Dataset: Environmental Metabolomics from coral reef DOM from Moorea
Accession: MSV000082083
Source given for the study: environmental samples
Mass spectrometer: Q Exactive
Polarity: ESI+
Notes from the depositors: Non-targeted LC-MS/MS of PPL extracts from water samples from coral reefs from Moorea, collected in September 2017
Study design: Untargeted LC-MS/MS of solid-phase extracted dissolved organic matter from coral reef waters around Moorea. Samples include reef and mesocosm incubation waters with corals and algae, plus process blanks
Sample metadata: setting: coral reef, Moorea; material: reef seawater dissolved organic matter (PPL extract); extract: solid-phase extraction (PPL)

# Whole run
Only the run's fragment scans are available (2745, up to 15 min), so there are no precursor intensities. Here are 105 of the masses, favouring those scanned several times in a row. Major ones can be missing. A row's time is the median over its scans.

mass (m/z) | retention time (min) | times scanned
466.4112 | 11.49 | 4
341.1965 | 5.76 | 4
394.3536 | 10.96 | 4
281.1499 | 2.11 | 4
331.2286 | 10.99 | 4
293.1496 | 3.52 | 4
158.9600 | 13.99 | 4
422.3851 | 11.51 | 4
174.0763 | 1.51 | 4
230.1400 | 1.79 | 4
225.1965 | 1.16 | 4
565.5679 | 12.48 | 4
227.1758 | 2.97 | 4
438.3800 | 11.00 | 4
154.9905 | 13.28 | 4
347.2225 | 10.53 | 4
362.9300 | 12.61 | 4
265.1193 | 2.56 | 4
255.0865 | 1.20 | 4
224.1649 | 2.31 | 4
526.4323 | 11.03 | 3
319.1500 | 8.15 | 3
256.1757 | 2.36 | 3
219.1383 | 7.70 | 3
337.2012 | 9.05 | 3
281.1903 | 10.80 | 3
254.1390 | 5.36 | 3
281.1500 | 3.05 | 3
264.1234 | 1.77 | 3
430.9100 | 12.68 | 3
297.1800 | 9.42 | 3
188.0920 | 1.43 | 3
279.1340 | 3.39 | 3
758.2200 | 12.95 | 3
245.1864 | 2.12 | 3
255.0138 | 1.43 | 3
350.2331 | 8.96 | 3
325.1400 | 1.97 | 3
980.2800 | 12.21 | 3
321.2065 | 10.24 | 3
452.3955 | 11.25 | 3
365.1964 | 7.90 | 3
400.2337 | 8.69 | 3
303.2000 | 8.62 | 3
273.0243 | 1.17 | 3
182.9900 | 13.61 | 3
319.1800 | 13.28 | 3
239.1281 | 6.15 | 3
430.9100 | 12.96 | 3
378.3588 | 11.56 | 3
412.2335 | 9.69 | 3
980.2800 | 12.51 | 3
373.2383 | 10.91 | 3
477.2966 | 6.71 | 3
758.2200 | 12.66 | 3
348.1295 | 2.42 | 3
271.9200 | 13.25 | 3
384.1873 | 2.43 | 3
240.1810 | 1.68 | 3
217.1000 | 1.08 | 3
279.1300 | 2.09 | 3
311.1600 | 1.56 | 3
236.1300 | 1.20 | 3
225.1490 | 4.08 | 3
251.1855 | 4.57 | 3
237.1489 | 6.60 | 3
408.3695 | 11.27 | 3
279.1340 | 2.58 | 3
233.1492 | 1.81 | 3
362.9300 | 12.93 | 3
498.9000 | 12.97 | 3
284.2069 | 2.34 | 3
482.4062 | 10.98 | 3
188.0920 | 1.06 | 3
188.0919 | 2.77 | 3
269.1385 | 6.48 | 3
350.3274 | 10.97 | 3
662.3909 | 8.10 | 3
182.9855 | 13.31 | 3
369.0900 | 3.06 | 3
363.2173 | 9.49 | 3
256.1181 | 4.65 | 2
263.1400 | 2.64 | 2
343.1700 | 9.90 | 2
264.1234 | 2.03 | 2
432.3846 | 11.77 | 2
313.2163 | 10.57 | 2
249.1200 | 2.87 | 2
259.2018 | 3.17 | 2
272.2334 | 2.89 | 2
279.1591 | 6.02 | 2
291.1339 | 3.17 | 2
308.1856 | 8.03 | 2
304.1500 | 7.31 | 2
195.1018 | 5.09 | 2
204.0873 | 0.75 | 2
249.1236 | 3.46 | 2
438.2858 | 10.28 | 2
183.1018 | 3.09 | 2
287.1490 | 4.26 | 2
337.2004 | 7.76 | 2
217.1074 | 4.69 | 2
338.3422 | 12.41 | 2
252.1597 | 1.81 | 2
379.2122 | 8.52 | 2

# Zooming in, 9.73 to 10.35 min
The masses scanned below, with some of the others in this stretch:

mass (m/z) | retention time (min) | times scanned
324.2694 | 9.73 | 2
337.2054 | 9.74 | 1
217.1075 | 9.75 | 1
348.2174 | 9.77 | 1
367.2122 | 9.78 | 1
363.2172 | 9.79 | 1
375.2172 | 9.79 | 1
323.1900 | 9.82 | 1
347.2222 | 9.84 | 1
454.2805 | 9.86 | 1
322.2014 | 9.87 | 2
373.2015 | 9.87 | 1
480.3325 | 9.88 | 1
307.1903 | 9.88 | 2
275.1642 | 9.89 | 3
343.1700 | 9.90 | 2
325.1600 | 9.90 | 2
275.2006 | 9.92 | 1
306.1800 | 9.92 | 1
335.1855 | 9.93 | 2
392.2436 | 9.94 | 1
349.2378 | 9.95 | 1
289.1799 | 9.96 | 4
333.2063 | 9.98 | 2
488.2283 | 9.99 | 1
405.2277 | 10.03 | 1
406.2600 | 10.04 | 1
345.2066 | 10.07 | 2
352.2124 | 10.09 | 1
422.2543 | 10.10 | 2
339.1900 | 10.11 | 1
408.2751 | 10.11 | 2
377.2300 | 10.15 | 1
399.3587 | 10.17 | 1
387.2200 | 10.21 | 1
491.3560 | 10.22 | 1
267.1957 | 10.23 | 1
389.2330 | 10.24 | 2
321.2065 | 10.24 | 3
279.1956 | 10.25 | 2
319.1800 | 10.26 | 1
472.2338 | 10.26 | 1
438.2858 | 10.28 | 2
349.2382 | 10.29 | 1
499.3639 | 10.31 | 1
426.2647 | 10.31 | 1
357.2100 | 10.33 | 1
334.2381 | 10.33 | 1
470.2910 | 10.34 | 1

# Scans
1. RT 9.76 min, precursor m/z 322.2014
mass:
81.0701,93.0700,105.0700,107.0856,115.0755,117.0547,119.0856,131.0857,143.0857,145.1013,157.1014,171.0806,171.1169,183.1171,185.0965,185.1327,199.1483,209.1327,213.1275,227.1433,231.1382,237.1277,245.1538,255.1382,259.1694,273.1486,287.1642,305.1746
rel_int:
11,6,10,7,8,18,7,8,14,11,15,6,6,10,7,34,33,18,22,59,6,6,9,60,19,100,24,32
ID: C18H28NO4+; most likely C18H24O4 as [M+NH4]+. No structure assigned. (p = 0.99).
Peak assignments:
  81.0701 C6H9+
  93.0700 C7H9+
  105.0700 C8H9+
  107.0856 C8H11+
  115.0755 C6H11O2+
  117.0547 C5H9O3+
  119.0856 C9H11+
  143.0857 C11H11+ (C7H17NO4 lost)
  157.1014 C12H13+ (C6H15NO4 lost)
  171.0806 C12H11O+
  171.1169 C13H15+ (C5H13NO4 lost)
  185.1327 C14H17+ (C4H11NO4 lost)
  199.1483 C15H19+ (C3H9NO4 lost)
  209.1327 C16H17+
  213.1275 C15H17O+
  227.1433 C16H19O+
  231.1382 C15H19O2+ (C3H9NO2 lost)
  237.1277 C17H17O+
  245.1538 C16H21O2+ (C2H7NO2 lost)
  255.1382 C17H19O2+
  259.1694 C17H23O2+ (CH5NO2 lost)
  273.1486 C17H21O3+
  287.1642 C18H23O3+ (H2O + NH3 lost)
  305.1746 C18H25O4+ (NH3 lost)

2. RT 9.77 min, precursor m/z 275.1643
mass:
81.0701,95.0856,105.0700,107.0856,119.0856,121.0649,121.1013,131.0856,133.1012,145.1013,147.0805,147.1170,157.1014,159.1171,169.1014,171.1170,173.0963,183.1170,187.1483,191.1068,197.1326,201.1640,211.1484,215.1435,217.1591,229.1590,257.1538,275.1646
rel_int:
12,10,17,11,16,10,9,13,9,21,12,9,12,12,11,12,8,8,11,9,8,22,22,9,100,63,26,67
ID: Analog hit: Damsin | C=C1C(=O)OC2C1CCC(C)C1CCC(=O)C12C | [M+H]+ | delta +26.0157 | +C2H2. 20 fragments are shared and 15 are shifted. Likely C17H22O3, observed as [M+H]+. The link is tentative.
Peak assignments:
  81.0701 C6H9+ (C11H14O3 lost)
  95.0856 C7H11+ (C10H12O3 lost)
  105.0700 C8H9+ (C9H14O3 lost)
  107.0856 C8H11+ (C9H12O3 lost)
  119.0856 C9H11+ (C8H12O3 lost)
  121.0649 C8H9O+ (C9H14O2 lost)
  121.1013 C9H13+ (C8H10O3 lost)
  133.1012 C10H13+ (C7H10O3 lost)
  147.0805 C10H11O+ (C7H12O2 lost)
  147.1170 C11H15+ (C6H8O3 lost)
  157.1014 C12H13+ (C5H10O3 lost)
  159.1171 C12H15+ (C5H8O3 lost)
  169.1014 C13H13+ (C4H10O3 lost)
  171.1170 C13H15+ (C4H8O3 lost)
  173.0963 C12H13O+ (C5H10O2 lost)
  183.1170 C14H15+ (C3H8O3 lost)
  187.1483 C14H19+ (C3H4O3 lost)
  191.1068 C12H15O2+ (C5H8O lost)
  197.1326 C15H17+ (C2H6O3 lost)
  201.1640 C15H21+ (C2H2O3 lost)
  211.1484 C16H19+ (CH2O2 + H2O lost)
  215.1435 C15H19O+ (C2H4O2 lost)
  229.1590 C16H21O+ (CH2O2 lost)
  257.1538 C17H21O2+ (H2O lost)
  275.1646 precursor

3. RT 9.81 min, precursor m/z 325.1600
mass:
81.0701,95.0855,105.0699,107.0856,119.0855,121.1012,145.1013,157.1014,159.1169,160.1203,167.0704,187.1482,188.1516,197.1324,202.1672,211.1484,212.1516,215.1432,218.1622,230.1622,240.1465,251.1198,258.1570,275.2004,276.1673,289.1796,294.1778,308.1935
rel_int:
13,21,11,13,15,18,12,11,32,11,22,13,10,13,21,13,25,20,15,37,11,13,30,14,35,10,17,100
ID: Small ions: 167.0704 C9H11O3+, 159.1169 C12H15+, 157.1014 C12H13+, 121.1012 C9H13+, 119.0855 C9H11+, 107.0856 C8H11+, 105.0699 C8H9+, 95.0855 C7H11+, 81.0701 C6H9+.

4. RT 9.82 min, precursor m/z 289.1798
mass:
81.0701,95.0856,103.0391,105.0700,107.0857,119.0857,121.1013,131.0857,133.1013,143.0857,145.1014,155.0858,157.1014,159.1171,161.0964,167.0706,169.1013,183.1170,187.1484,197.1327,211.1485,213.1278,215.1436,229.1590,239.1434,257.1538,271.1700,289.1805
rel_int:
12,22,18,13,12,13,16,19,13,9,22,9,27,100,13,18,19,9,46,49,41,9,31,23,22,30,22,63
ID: Ion formula C18H25O3+; adduct and structure open. (p = 1.00).
Peak assignments:
  81.0701 C6H9+
  95.0856 C7H11+ (C11H14O3 lost)
  103.0391 C4H7O3+ (C14H18 lost)
  105.0700 C8H9+ (C10H16O3 lost)
  107.0857 C8H11+ (C10H14O3 lost)
  119.0857 C9H11+ (C9H14O3 lost)
  121.1013 C9H13+ (C9H12O3 lost)
  133.1013 C10H13+ (C8H12O3 lost)
  143.0857 C11H11+ (C7H14O3 lost)
  155.0858 C12H11+ (C6H14O3 lost)
  157.1014 C12H13+ (C6H12O3 lost)
  159.1171 C12H15+ (C6H10O3 lost)
  161.0964 C11H13O+ (C7H12O2 lost)
  167.0706 C9H11O3+ (C9H14 lost)
  169.1013 C13H13+ (C5H12O3 lost)
  183.1170 C14H15+ (C4H10O3 lost)
  187.1484 C14H19+ (C4H6O3 lost)
  197.1327 C15H17+ (C3H8O3 lost)
  211.1485 C16H19+ (C2H6O3 lost)
  213.1278 C15H17O+ (C3H8O2 lost)
  215.1436 C15H19O+ (C3H6O2 lost)
  229.1590 C16H21O+ (C2H4O2 lost)
  239.1434 C17H19O+
  257.1538 C17H21O2+ (CH4O lost)
  271.1700 C18H23O2+ (H2O lost)
  289.1805 precursor

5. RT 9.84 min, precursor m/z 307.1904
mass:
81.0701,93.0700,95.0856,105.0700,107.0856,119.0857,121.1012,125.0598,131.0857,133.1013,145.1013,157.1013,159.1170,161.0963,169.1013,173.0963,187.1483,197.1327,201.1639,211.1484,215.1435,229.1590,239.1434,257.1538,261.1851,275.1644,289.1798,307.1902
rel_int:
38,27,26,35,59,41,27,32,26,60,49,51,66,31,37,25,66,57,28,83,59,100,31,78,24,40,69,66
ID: Ion formula C18H27O4+; adduct and structure open. (p = 0.94).
Peak assignments:
  81.0701 C6H9+
  93.0700 C7H9+
  95.0856 C7H11+
  105.0700 C8H9+
  107.0856 C8H11+
  119.0857 C9H11+ (C9H16O4 lost)
  121.1012 C9H13+ (C9H14O4 lost)
  125.0598 C7H9O2+ (C11H18O2 lost)
  133.1013 C10H13+ (C8H14O4 lost)
  157.1013 C12H13+ (C6H14O4 lost)
  159.1170 C12H15+ (C6H12O4 lost)
  161.0963 C11H13O+ (C7H14O3 lost)
  173.0963 C12H13O+ (C6H14O3 lost)
  187.1483 C14H19+ (C4H8O4 lost)
  197.1327 C15H17+
  201.1639 C15H21+ (C3H6O4 lost)
  211.1484 C16H19+
  215.1435 C15H19O+ (C3H8O3 lost)
  229.1590 C16H21O+ (C2H6O3 lost)
  239.1434 C17H19O+
  257.1538 C17H21O2+
  261.1851 C17H25O2+ (CH2O2 lost)
  275.1644 C17H23O3+ (CH4O lost)
  289.1798 C18H25O3+ (H2O lost)
  307.1902 precursor

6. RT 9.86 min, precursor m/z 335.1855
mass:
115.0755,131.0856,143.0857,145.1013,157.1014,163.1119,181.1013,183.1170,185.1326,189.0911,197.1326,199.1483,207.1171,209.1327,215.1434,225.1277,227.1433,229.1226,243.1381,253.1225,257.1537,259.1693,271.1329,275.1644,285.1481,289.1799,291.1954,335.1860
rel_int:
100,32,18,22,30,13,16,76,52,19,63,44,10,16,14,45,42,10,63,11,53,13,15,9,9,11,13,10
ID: Ion formula C19H27O5+; adduct and structure open. (p = 1.00).
Peak assignments:
  115.0755 C6H11O2+
  143.0857 C11H11+ (C8H16O5 lost)
  157.1014 C12H13+ (C7H14O5 lost)
  163.1119 C11H15O+ (C8H12O4 lost)
  181.1013 C14H13+
  183.1170 C14H15+ (C5H12O5 lost)
  185.1326 C14H17+ (C5H10O5 lost)
  189.0911 C12H13O2+ (C7H14O3 lost)
  197.1326 C15H17+ (C4H10O5 lost)
  199.1483 C15H19+ (C4H8O5 lost)
  207.1171 C16H15+
  209.1327 C16H17+
  215.1434 C15H19O+ (C4H8O4 lost)
  225.1277 C16H17O+
  227.1433 C16H19O+ (C3H8O4 lost)
  229.1226 C15H17O2+ (C4H10O3 lost)
  243.1381 C16H19O2+ (C3H8O3 lost)
  253.1225 C17H17O2+
  257.1537 C17H21O2+ (C2H6O3 lost)
  259.1693 C17H23O2+ (C2H4O3 lost)
  271.1329 C17H19O3+
  275.1644 C17H23O3+ (C2H4O2 lost)
  285.1481 C18H21O3+
  289.1799 C18H25O3+ (CH2O2 lost)
  291.1954 C18H27O3+ (CO2 lost)
  335.1860 precursor

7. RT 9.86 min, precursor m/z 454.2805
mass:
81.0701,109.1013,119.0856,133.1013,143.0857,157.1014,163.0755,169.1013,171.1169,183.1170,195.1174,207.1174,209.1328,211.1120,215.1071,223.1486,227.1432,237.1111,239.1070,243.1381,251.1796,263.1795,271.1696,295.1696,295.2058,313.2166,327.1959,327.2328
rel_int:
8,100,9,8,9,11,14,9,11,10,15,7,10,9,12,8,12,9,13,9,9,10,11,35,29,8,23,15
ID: C24H40NO7+; most likely C24H36O7 as [M+NH4]+. No structure assigned. (p = 0.97).
Peak assignments:
  81.0701 C6H9+
  109.1013 C8H13+
  119.0856 C9H11+
  133.1013 C10H13+
  143.0857 C11H11+
  157.1014 C12H13+
  163.0755 C10H11O2+
  169.1013 C13H13+
  171.1169 C13H15+
  183.1170 C14H15+
  195.1174 C15H15+
  207.1174 C16H15+
  209.1328 C16H17+
  211.1120 C15H15O+
  215.1071 C14H15O2+
  223.1486 C17H19+
  227.1432 C16H19O+
  239.1070 C16H15O2+
  243.1381 C16H19O2+
  295.2058 C21H27O+
  313.2166 C21H29O2+
  327.1959 C21H27O3+
  327.2328 C22H31O2+

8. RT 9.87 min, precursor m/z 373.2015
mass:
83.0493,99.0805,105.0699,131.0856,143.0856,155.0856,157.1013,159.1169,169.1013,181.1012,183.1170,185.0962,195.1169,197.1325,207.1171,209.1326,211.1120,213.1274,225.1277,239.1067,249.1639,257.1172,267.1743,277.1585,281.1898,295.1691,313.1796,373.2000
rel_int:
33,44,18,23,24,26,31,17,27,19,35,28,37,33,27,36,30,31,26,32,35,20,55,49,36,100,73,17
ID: Ion formula C22H29O5+; adduct and structure open. (p = 1.00).
Peak assignments:
  83.0493 C5H7O+
  99.0805 C6H11O+
  105.0699 C8H9+
  143.0856 C11H11+
  155.0856 C12H11+
  157.1013 C12H13+
  159.1169 C12H15+
  169.1013 C13H13+
  181.1012 C14H13+ (C8H16O5 lost)
  183.1170 C14H15+ (C8H14O5 lost)
  185.0962 C13H13O+ (C9H16O4 lost)
  195.1169 C15H15+ (C7H14O5 lost)
  197.1325 C15H17+ (C7H12O5 lost)
  207.1171 C16H15+ (C6H14O5 lost)
  209.1326 C16H17+ (C6H12O5 lost)
  211.1120 C15H15O+ (C7H14O4 lost)
  213.1274 C15H17O+ (C7H12O4 lost)
  225.1277 C16H17O+ (C6H12O4 lost)
  239.1067 C16H15O2+ (C6H14O3 lost)
  249.1639 C19H21+ (C3H8O5 lost)
  257.1172 C16H17O3+ (C6H12O2 lost)
  267.1743 C19H23O+ (C3H6O4 lost)
  277.1585 C20H21O+
  281.1898 C20H25O+ (C2H4O4 lost)
  295.1691 C20H23O2+ (C2H6O3 lost)
  313.1796 C20H25O3+ (C2H4O2 lost)
  373.2000 precursor

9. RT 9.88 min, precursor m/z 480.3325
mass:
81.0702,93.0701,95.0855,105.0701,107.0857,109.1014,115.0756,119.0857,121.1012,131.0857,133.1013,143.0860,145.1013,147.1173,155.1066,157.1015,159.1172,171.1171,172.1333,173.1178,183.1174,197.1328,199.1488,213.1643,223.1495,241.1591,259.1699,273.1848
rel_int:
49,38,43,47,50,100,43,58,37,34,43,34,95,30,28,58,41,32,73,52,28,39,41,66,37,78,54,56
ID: Ion formula C27H46NO6+; adduct and structure open. (p = 1.00).
Peak assignments:
  81.0702 C6H9+
  93.0701 C7H9+
  95.0855 C7H11+
  105.0701 C8H9+
  107.0857 C8H11+
  109.1014 C8H13+
  115.0756 C6H11O2+
  119.0857 C9H11+
  121.1012 C9H13+
  133.1013 C10H13+
  143.0860 C11H11+
  147.1173 C11H15+
  155.1066 C9H15O2+
  157.1015 C12H13+
  159.1172 C12H15+
  171.1171 C13H15+
  172.1333 C9H18NO2+
  173.1178 C9H17O3+
  183.1174 C14H15+
  197.1328 C15H17+
  199.1488 C15H19+
  213.1643 C16H21+
  241.1591 C17H21O+
  259.1699 C17H23O2+
  273.1848 C18H25O2+

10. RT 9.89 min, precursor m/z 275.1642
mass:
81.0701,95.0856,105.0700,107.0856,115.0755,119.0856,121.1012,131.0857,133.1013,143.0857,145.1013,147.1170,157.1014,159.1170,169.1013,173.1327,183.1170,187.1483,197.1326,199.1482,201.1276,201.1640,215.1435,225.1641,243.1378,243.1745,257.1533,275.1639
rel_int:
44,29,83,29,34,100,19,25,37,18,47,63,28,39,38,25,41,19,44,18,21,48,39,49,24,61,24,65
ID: Level 3: related to the [M+H-H2O]+ ion of 7-hydroxy-1,4a-dimethyl-9-oxo-7-propan-2-yl-2,3,4,4b,5,6,10,10a-octahydrophenanthrene-1-carboxylic acid, CC(C)C1(O)C=C2C(=O)CC3C(C)(C(=O)O)CCCC3(C)C2CC1, with -C3H6 (-42.0470 Da). 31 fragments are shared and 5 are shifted. Ion formula C17H23O3+. The formula is firmer than the structure.
Peak assignments:
  81.0701 C6H9+ (C11H14O3 lost)
  95.0856 C7H11+ (C10H12O3 lost)
  105.0700 C8H9+ (C9H14O3 lost)
  107.0856 C8H11+ (C9H12O3 lost)
  119.0856 C9H11+ (C8H12O3 lost)
  121.1012 C9H13+ (C8H10O3 lost)
  133.1013 C10H13+ (C7H10O3 lost)
  143.0857 C11H11+ (C6H12O3 lost)
  147.1170 C11H15+ (C6H8O3 lost)
  157.1014 C12H13+ (C5H10O3 lost)
  159.1170 C12H15+ (C5H8O3 lost)
  169.1013 C13H13+ (C4H10O3 lost)
  173.1327 C13H17+ (C4H6O3 lost)
  183.1170 C14H15+ (C3H8O3 lost)
  187.1483 C14H19+ (C3H4O3 lost)
  197.1326 C15H17+ (C2H6O3 lost)
  201.1276 C14H17O+ (C3H6O2 lost)
  201.1640 C15H21+ (C2H2O3 lost)
  215.1435 C15H19O+ (C2H4O2 lost)
  257.1533 C17H21O2+ (H2O lost)
  275.1639 precursor

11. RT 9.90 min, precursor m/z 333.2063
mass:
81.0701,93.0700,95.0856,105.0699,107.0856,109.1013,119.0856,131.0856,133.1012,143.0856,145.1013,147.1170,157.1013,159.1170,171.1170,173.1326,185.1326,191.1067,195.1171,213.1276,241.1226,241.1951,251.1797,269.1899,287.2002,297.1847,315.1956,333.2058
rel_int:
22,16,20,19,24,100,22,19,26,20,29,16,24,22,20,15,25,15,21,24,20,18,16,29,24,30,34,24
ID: Ion formula C20H29O4+; adduct and structure open. (p = 1.00).
Peak assignments:
  81.0701 C6H9+
  93.0700 C7H9+
  95.0856 C7H11+
  105.0699 C8H9+
  107.0856 C8H11+
  109.1013 C8H13+
  119.0856 C9H11+
  133.1012 C10H13+
  143.0856 C11H11+ (C9H18O4 lost)
  147.1170 C11H15+ (C9H14O4 lost)
  157.1013 C12H13+ (C8H16O4 lost)
  159.1170 C12H15+ (C8H14O4 lost)
  171.1170 C13H15+ (C7H14O4 lost)
  173.1326 C13H17+ (C7H12O4 lost)
  185.1326 C14H17+ (C6H12O4 lost)
  191.1067 C12H15O2+ (C8H14O2 lost)
  213.1276 C15H17O+ (C5H12O3 lost)
  241.1951 C18H25+ (C2H4O4 lost)
  251.1797 C19H23+
  269.1899 C19H25O+ (CH2O2 + H2O lost)
  287.2002 C19H27O2+ (CH2O2 lost)
  297.1847 C20H25O2+ (2 H2O lost)
  315.1956 C20H27O3+ (H2O lost)
  333.2058 precursor

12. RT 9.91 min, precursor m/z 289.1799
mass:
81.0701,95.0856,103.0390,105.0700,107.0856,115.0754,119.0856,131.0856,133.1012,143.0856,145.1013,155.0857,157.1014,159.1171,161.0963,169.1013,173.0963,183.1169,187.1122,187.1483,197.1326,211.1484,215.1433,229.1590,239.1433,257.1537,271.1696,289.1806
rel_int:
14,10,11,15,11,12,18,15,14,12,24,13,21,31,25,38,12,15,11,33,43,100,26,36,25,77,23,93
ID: Ion formula C18H25O3+; adduct and structure open. (p = 1.00).
Peak assignments:
  81.0701 C6H9+
  95.0856 C7H11+ (C11H14O3 lost)
  103.0390 C4H7O3+ (C14H18 lost)
  105.0700 C8H9+ (C10H16O3 lost)
  107.0856 C8H11+ (C10H14O3 lost)
  115.0754 C6H11O2+ (C12H14O lost)
  119.0856 C9H11+ (C9H14O3 lost)
  133.1012 C10H13+ (C8H12O3 lost)
  143.0856 C11H11+ (C7H14O3 lost)
  155.0857 C12H11+ (C6H14O3 lost)
  157.1014 C12H13+ (C6H12O3 lost)
  159.1171 C12H15+ (C6H10O3 lost)
  161.0963 C11H13O+ (C7H12O2 lost)
  169.1013 C13H13+ (C5H12O3 lost)
  173.0963 C12H13O+ (C6H12O2 lost)
  183.1169 C14H15+ (C4H10O3 lost)
  187.1122 C13H15O+ (C5H10O2 lost)
  187.1483 C14H19+ (C4H6O3 lost)
  197.1326 C15H17+ (C3H8O3 lost)
  211.1484 C16H19+ (C2H6O3 lost)
  215.1433 C15H19O+ (C3H6O2 lost)
  229.1590 C16H21O+ (C2H4O2 lost)
  239.1433 C17H19O+
  257.1537 C17H21O2+ (CH4O lost)
  271.1696 C18H23O2+ (H2O lost)
  289.1806 precursor

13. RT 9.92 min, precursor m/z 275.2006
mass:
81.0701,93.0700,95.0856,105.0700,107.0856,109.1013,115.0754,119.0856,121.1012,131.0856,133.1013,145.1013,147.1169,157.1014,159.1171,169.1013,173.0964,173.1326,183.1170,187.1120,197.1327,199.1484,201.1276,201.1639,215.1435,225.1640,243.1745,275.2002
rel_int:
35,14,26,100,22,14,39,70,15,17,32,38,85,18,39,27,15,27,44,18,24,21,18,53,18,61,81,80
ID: Ion formula C18H27O2+; adduct and structure open. (p = 1.00).
Peak assignments:
  81.0701 C6H9+ (C12H18O2 lost)
  93.0700 C7H9+ (C11H18O2 lost)
  95.0856 C7H11+ (C11H16O2 lost)
  105.0700 C8H9+ (C10H18O2 lost)
  107.0856 C8H11+ (C10H16O2 lost)
  109.1013 C8H13+ (C10H14O2 lost)
  115.0754 C6H11O2+ (C12H16 lost)
  119.0856 C9H11+ (C9H16O2 lost)
  121.1012 C9H13+ (C9H14O2 lost)
  133.1013 C10H13+ (C8H14O2 lost)
  147.1169 C11H15+ (C7H12O2 lost)
  157.1014 C12H13+ (C6H14O2 lost)
  159.1171 C12H15+ (C6H12O2 lost)
  173.0964 C12H13O+ (C6H14O lost)
  173.1326 C13H17+ (C5H10O2 lost)
  187.1120 C13H15O+ (C5H12O lost)
  197.1327 C15H17+
  199.1484 C15H19+ (C3H8O2 lost)
  201.1276 C14H17O+ (C4H10O lost)
  201.1639 C15H21+ (C3H6O2 lost)
  215.1435 C15H19O+ (C3H8O lost)
  225.1640 C17H21+
  243.1745 C17H23O+ (CH4O lost)
  275.2002 precursor

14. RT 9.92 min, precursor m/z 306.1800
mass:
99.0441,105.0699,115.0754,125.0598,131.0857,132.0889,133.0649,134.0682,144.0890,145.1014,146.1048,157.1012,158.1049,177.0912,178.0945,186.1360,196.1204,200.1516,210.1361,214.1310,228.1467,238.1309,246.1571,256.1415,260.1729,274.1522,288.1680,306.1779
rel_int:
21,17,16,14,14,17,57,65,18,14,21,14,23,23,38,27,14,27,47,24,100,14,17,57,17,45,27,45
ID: Small ions: 157.1012 C12H13+, 125.0598 C7H9O2+, 115.0754 C6H11O2+, 105.0699 C8H9+, 99.0441 C5H7O2+.

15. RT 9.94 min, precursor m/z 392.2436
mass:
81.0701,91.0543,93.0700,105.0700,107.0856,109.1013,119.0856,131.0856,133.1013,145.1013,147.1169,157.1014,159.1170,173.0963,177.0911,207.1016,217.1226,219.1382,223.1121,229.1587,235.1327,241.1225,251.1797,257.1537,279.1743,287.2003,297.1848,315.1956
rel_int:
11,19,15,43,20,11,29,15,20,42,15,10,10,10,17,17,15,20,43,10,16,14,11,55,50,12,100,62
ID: C22H34NO5+; most likely C22H30O5 as [M+NH4]+. No structure assigned. (p = 0.99).
Peak assignments:
  81.0701 C6H9+
  91.0543 C7H7+
  93.0700 C7H9+
  105.0700 C8H9+
  107.0856 C8H11+
  109.1013 C8H13+
  119.0856 C9H11+
  133.1013 C10H13+
  147.1169 C11H15+
  157.1014 C12H13+
  159.1170 C12H15+
  173.0963 C12H13O+
  177.0911 C11H13O2+
  207.1016 C12H15O3+ (C10H19NO2 lost)
  217.1226 C14H17O2+ (C8H17NO3 lost)
  219.1382 C14H19O2+ (C8H15NO3 lost)
  229.1587 C16H21O+ (C6H13NO4 lost)
  235.1327 C14H19O3+ (C8H15NO2 lost)
  251.1797 C19H23+
  257.1537 C17H21O2+ (C5H13NO3 lost)
  279.1743 C20H23O+
  287.2003 C19H27O2+ (C3H7NO3 lost)
  297.1848 C20H25O2+
  315.1956 C20H27O3+ (C2H7NO2 lost)

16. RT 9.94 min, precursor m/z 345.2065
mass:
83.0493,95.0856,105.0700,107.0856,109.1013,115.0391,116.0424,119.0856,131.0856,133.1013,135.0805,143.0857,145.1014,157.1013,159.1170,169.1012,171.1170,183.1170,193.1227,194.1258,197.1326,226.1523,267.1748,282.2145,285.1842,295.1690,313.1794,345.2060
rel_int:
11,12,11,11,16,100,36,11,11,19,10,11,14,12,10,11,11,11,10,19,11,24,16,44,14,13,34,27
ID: Tentative composition C21H29O4+. (p = 0.70).
Peak assignments:
  83.0493 C5H7O+
  95.0856 C7H11+
  105.0700 C8H9+
  107.0856 C8H11+
  109.1013 C8H13+
  115.0391 C5H7O3+
  119.0856 C9H11+
  133.1013 C10H13+
  135.0805 C9H11O+
  143.0857 C11H11+
  157.1013 C12H13+ (C9H16O4 lost)
  159.1170 C12H15+ (C9H14O4 lost)
  169.1012 C13H13+ (C8H16O4 lost)
  171.1170 C13H15+ (C8H14O4 lost)
  183.1170 C14H15+ (C7H14O4 lost)
  193.1227 C12H17O2+ (C9H12O2 lost)
  197.1326 C15H17+ (C6H12O4 lost)
  267.1748 C19H23O+ (C2H6O3 lost)
  295.1690 C20H23O2+
  313.1794 C20H25O3+ (CH4O lost)
  345.2060 precursor

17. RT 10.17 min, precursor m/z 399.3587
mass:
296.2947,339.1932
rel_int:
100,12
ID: [M+H]+ of C23H46N2O3; probably pendecamaine, CCCCCCCCCCCCCCCC(=O)NCCC[N+](C)(C)CC(=O)[O-] or a near isomer. (p = 0.79).
Peak assignments:
  296.2947 C19H38NO+ (C4H9NO2 lost)

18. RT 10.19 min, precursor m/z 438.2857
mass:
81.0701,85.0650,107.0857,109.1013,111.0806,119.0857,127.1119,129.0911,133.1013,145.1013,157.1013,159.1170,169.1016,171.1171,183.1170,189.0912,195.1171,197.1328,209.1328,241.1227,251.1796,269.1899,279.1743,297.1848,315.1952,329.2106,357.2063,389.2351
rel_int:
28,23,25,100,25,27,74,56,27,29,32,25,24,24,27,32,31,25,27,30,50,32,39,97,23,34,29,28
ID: Tentative composition C24H40NO6+. (p = 0.54).
Peak assignments:
  81.0701 C6H9+
  85.0650 C5H9O+
  107.0857 C8H11+
  109.1013 C8H13+
  111.0806 C7H11O+
  119.0857 C9H11+
  127.1119 C8H15O+
  129.0911 C7H13O2+
  133.1013 C10H13+
  157.1013 C12H13+
  159.1170 C12H15+
  169.1016 C13H13+
  171.1171 C13H15+
  183.1170 C14H15+
  189.0912 C12H13O2+
  195.1171 C15H15+
  197.1328 C15H17+
  209.1328 C16H17+
  357.2063 C22H29O4+
Structure candidates for C24H36O6 [M+NH4]+, most likely first:
  0.13 CCCC(=O)OC1CC2C(C)(C)CCCC2(C)C2CCC3C(=O)OC4OC(O)C12C43
  0.87 none of these

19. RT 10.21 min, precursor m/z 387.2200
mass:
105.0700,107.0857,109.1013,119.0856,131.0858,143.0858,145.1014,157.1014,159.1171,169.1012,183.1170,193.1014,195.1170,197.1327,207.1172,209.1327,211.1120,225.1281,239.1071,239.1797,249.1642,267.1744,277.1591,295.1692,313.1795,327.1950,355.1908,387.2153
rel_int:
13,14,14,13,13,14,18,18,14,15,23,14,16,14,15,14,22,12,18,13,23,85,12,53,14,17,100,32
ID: Small ions: 169.1012 C13H13+, 159.1171 C12H15+, 157.1014 C12H13+, 143.0858 C11H11+, 119.0856 C9H11+, 109.1013 C8H13+, 107.0857 C8H11+, 105.0700 C8H9+.

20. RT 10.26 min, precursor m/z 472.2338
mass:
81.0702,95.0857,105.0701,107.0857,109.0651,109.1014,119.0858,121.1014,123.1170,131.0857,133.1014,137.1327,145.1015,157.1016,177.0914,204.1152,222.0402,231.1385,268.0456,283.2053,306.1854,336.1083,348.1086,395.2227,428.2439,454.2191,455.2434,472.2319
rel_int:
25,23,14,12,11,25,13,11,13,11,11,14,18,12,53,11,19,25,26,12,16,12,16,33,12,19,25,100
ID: Tentative composition C26H34NO7+. (p = 0.84).
Peak assignments:
  81.0702 C6H9+
  95.0857 C7H11+
  105.0701 C8H9+
  107.0857 C8H11+
  109.0651 C7H9O+
  109.1014 C8H13+
  119.0858 C9H11+
  121.1014 C9H13+
  123.1170 C9H15+
  133.1014 C10H13+
  137.1327 C10H17+
  157.1016 C12H13+
  177.0914 C11H13O2+
  204.1152 C13H16O2+•
  222.0402 C10H8NO5+
  231.1385 C15H19O2+
  268.0456 C11H10NO7+
  283.2053 C20H27O+ (C6H7NO6 lost)
  306.1854 C21H24NO+ (C5H10O6 lost)
  336.1083 C16H18NO7+ (C10H16 lost)
  348.1086 C17H18NO7+ (C9H16 lost)
  395.2227 C25H31O4+ (CH3NO3 lost)
  428.2439 C25H34NO5+ (CO2 lost)
  472.2319 precursor

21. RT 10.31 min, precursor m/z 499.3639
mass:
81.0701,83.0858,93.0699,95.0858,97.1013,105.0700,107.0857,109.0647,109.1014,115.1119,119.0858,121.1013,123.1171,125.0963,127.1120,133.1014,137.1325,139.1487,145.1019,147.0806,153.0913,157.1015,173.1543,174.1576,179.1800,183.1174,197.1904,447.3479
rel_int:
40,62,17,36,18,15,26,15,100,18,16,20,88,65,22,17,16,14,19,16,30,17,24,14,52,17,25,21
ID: Formula candidates: C28H51O7+ 0.86. Top candidate: [M+H]+ of C28H50O7. If C28H51O7+: fragments: 197.1904 C13H25O+, 183.1174 C14H15+, 179.1800 C13H23+, 173.1543 C10H21O2+, 157.1015 C12H13+, 153.0913 C9H13O2+, 147.0806 C10H11O+, 139.1487 C10H19+, 137.1325 C10H17+, 133.1014 C10H13+, 127.1120 C8H15O+, 125.0963 C8H13O+, 123.1171 C9H15+, 121.1013 C9H13+, 119.0858 C9H11+, 115.1119 C7H15O+, 109.1014 C8H13+, 109.0647 C7H9O+, 107.0857 C8H11+, 105.0700 C8H9+, 97.1013 C7H13+, 95.0858 C7H11+, 93.0699 C7H9+, 83.0858 C6H11+, 81.0701 C6H9+.

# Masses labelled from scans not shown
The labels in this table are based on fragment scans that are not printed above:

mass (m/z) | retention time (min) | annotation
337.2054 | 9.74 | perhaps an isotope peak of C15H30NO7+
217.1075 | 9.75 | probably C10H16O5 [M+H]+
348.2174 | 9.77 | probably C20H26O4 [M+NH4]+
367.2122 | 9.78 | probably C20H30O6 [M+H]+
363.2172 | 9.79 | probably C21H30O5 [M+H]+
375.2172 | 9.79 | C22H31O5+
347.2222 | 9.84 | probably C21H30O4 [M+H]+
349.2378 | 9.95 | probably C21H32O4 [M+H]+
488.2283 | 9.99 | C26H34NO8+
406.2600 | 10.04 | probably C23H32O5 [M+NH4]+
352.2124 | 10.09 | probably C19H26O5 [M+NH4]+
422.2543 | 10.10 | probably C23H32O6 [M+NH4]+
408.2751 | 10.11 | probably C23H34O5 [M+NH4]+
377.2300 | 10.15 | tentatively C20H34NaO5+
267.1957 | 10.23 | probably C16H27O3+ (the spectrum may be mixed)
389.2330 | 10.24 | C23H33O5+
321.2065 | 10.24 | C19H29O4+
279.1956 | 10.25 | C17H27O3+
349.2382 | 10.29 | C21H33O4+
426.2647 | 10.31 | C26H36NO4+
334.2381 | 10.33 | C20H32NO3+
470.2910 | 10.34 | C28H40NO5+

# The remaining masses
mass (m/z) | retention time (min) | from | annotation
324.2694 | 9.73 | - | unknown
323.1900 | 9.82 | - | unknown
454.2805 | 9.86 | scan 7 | probably C24H36O7 [M+NH4]+
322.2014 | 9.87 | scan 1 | probably C18H24O4 [M+NH4]+
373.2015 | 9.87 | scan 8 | C22H29O5+
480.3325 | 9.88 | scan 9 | C27H46NO6+
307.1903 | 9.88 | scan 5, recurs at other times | C18H27O4+ (perhaps background, or a peak's tail)
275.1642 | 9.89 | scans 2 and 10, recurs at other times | probably C17H22O3 [M+H]+ (perhaps background, or a peak's tail)
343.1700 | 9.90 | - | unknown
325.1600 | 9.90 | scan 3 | unknown
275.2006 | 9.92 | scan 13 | C18H27O2+
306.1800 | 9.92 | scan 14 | unknown
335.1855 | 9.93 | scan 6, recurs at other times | C19H27O5+ (perhaps background, or a peak's tail)
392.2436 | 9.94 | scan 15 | probably C22H30O5 [M+NH4]+
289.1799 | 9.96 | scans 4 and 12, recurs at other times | C18H25O3+ (perhaps background, or a peak's tail)
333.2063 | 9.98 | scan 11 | C20H29O4+
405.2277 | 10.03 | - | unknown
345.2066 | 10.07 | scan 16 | tentatively C21H29O4+
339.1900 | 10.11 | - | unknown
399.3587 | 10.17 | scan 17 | likely pendecamaine or an isomer, C23H46N2O3 [M+H]+, usually a lab contaminant
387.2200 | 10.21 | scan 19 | unknown
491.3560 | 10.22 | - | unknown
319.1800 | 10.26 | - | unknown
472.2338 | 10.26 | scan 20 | tentatively C26H34NO7+
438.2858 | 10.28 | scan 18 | tentatively C24H40NO6+
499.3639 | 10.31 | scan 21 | unknown
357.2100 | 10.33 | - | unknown